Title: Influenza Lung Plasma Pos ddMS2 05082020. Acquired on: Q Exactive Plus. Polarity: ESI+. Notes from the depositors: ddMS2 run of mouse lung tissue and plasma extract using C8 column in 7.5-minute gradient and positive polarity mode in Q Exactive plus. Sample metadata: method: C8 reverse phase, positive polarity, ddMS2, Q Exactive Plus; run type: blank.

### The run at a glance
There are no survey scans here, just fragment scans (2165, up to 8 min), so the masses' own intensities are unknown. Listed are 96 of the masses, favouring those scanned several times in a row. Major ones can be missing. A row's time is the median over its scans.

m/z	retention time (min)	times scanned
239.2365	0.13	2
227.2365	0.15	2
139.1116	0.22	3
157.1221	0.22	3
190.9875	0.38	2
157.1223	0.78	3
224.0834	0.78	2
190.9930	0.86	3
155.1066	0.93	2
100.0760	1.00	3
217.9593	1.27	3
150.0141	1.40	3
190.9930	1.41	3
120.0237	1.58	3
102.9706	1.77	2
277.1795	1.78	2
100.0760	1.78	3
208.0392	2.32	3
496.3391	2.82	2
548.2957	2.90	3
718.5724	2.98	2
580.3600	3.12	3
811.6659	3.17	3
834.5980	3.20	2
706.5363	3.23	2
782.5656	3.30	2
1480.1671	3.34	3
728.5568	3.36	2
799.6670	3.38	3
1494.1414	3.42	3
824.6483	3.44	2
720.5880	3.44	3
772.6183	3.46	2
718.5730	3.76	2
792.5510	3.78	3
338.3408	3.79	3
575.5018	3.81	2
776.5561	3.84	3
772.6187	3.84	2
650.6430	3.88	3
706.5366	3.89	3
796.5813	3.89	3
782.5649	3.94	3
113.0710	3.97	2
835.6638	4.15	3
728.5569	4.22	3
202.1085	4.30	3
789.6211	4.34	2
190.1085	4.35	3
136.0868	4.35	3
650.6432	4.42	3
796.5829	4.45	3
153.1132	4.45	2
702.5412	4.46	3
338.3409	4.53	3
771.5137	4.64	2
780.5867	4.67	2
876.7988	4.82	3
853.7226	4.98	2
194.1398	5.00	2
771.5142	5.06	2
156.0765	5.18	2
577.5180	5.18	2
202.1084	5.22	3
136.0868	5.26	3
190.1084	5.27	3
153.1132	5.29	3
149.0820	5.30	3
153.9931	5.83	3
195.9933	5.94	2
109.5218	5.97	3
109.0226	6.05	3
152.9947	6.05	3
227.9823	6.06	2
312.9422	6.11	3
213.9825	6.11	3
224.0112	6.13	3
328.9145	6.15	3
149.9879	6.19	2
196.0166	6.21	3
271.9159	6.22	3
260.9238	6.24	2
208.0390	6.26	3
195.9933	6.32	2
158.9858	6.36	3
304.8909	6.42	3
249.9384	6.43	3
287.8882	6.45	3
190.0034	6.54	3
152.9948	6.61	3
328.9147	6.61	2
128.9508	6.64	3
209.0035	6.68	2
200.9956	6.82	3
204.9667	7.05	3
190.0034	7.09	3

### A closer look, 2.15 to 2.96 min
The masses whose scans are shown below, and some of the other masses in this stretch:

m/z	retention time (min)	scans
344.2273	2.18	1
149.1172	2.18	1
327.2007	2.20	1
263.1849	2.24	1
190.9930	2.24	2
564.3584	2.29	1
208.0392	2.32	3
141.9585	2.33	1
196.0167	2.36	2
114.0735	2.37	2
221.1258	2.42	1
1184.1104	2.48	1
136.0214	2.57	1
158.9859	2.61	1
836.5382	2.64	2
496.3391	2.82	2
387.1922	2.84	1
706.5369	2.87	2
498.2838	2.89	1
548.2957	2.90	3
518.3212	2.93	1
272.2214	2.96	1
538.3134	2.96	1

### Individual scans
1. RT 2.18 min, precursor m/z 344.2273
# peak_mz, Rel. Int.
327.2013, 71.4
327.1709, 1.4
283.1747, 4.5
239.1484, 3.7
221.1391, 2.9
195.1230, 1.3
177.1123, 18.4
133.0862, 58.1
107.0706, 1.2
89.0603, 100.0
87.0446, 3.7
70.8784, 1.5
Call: [M+NH4]+ of C14H30O8: heptaethylene glycol, OCCOCCOCCOCCOCCOCCOCCO. Estimated probability 0.96. Likely class: Organooxygen compounds.
Chance of each structure for C14H30O8 [M+NH4]+:
  heptaethylene glycol, OCCOCCOCCOCCOCCOCCOCCO, p=96%
  not listed, p=4%
Annotated peaks:
  m/z 89.0603 C4H9O2+ (piece *CCOCCO)
  m/z 133.0862 C6H13O3+ (piece *CCOCCOCCO)
  m/z 177.1123 C8H17O4+ (piece *CCOCCOCCOCCO)

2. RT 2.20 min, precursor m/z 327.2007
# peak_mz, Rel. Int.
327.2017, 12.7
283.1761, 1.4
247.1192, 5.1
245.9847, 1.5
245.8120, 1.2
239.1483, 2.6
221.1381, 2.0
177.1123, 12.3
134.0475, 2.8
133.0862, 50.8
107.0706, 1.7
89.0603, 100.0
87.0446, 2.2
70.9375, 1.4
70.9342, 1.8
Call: Comes out with scan 1, and the two masses fit one molecule, C14H30O8, as [M+NH4]+ there and [M+H]+ here. That would make the ion C14H31O8+.
Annotated peaks:
  m/z 89.0603 C4H9O2+
  m/z 133.0862 C6H13O3+
  m/z 177.1123 C8H17O4+
  m/z 247.1192 C11H19O6+
  m/z 327.2017 C14H31O8+ precursor

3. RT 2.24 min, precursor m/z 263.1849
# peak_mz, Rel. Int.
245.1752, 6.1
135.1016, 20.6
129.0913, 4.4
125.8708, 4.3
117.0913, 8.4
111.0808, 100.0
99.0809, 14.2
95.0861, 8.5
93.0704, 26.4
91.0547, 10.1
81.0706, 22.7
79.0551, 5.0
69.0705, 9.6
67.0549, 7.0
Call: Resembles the [M+H]+ spectrum of 2,2'-(Oxydimethanediyl)bis(2-ethylpropane-1,3-diol) (CCC(CO)(CO)COCC(CC)(CO)CO, m/z 251.1853); the precursor differs by +C. So [M+H]+ of C13H26O5. The formula is firmer than the structure.
Annotated peaks:
  m/z 67.0549 C5H7+
  m/z 69.0705 C5H9+
  m/z 79.0551 C6H7+
  m/z 81.0706 C6H9+
  m/z 91.0547 C7H7+
  m/z 93.0704 C7H9+
  m/z 95.0861 C7H11+
  m/z 99.0809 C6H11O+
  m/z 111.0808 C7H11O+
  m/z 117.0913 C6H13O2+
  m/z 129.0913 C7H13O2+
  m/z 135.1016 C6H15O3+
  m/z 245.1752 C13H25O4+ (loss of H2O)

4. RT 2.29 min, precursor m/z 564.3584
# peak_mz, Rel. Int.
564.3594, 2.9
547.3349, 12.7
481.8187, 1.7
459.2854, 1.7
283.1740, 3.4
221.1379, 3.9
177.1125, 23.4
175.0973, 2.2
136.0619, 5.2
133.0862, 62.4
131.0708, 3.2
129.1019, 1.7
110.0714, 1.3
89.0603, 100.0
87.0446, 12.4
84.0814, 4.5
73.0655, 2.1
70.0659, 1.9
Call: Formula C24H50O13, ion [M+NH4]+. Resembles dodecaethylene glycol (OCCOCCOCCOCCOCCOCCOCCOCCOCCOCCOCCOCCO) but not peak for peak; possibly an isomer.
Annotated peaks:
  m/z 73.0655 C4H9O+
  m/z 87.0446 C4H7O2+
  m/z 89.0603 C4H9O2+
  m/z 131.0708 C6H11O3+
  m/z 133.0862 C6H13O3+
  m/z 175.0973 C8H15O4+
  m/z 177.1125 C8H17O4+
  m/z 547.3349 C24H51O13+ (loss of NH3)
  m/z 564.3594 C24H54NO13+ precursor

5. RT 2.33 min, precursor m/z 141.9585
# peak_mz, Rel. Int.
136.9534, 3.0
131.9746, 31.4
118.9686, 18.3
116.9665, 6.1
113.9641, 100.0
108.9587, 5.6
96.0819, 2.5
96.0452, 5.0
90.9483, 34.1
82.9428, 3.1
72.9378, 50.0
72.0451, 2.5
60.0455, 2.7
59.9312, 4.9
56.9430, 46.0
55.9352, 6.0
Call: Likely inorganic or metal-containing ion. Estimated probability 0.80.

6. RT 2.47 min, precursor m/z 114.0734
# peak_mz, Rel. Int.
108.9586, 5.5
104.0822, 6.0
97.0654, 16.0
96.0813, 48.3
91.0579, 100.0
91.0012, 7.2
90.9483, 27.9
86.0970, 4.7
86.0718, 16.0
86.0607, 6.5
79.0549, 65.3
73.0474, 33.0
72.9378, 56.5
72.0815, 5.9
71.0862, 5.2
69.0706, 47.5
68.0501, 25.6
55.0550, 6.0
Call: Unknown.

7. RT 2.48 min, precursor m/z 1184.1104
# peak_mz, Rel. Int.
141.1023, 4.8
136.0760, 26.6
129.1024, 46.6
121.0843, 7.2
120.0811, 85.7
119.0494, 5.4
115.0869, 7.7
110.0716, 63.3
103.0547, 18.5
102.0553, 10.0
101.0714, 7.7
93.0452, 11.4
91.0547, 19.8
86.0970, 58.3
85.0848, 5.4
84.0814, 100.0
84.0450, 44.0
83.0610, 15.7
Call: Small ions: 120.0811 C8H10N+, 115.0869 C5H11N2O+, 110.0716 C5H8N3+, 103.0547 C8H7+, 102.0553 C4H8NO2+, 101.0714 C4H9N2O+, 93.0452 C5H5N2+, 91.0547 C7H7+, 86.0970 C5H12N+, 84.0814 C5H10N+, 84.0450 C4H6NO+, 83.0610 C4H7N2+. Commonly read as 120.0811 (phenylalanine immonium), 110.0716 (histidine immonium), 91.0547 (benzyl or tropylium), though other structures fit.

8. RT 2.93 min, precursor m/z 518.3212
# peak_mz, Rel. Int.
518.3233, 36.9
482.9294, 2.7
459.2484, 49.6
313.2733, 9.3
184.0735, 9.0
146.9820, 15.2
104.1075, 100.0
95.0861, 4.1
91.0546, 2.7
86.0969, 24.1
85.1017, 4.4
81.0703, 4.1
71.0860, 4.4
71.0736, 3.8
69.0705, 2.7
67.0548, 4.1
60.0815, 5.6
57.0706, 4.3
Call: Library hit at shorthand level: LPC 16:0 | C24H50NO7P | [M+Na]+. (lysophosphatidylcholine).
Annotated peaks:
  m/z 57.0706 C4H9+
  m/z 60.0815 C3H10N+
  m/z 67.0548 C5H7+
  m/z 69.0705 C5H9+
  m/z 71.0860 C5H11+
  m/z 81.0703 C6H9+
  m/z 85.1017 C6H13+
  m/z 86.0969 C5H12N+
  m/z 95.0861 C7H11+
  m/z 104.1075 C5H14NO+
  m/z 146.9820 C2H5NaO4P+
  m/z 459.2484 C21H41NaO7P+ (loss of C3H9N)
  m/z 518.3233 C24H50NNaO7P+ precursor

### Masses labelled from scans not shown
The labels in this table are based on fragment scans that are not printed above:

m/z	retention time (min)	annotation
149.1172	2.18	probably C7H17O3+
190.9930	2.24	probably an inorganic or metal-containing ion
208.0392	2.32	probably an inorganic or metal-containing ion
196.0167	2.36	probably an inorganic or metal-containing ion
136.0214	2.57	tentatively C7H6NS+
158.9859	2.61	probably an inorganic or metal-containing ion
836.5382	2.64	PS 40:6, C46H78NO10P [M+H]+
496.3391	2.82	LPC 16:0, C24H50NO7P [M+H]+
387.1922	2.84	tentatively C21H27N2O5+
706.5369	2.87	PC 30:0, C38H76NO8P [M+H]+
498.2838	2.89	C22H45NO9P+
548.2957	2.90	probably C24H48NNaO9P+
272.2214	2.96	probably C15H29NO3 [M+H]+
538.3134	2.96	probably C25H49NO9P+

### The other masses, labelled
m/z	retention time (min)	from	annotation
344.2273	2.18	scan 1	heptaethylene glycol, C14H30O8 [M+NH4]+, usually a lab contaminant
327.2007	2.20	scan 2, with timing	probably [M+H]+ of the molecule that gives 344.2273 (heptaethylene glycol), usually a lab contaminant
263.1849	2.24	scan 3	probably C13H26O5 [M+H]+
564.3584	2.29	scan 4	tentatively dodecaethylene glycol or an isomer, C24H50O13 [M+NH4]+, usually a lab contaminant
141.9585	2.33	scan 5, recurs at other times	probably an inorganic or metal-containing ion (perhaps background, or a peak's tail)
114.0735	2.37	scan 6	no label
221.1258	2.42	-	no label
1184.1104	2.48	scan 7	no label
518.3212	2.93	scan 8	putatively LPC 16:0, C24H50NO7P [M+Na]+

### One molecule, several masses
- At 2.18 min, 2 masses probably come from one molecule, heptaethylene glycol (C14H30O8), usually a lab contaminant: 344.2273 [M+NH4]+ and 327.2007 [M+H]+.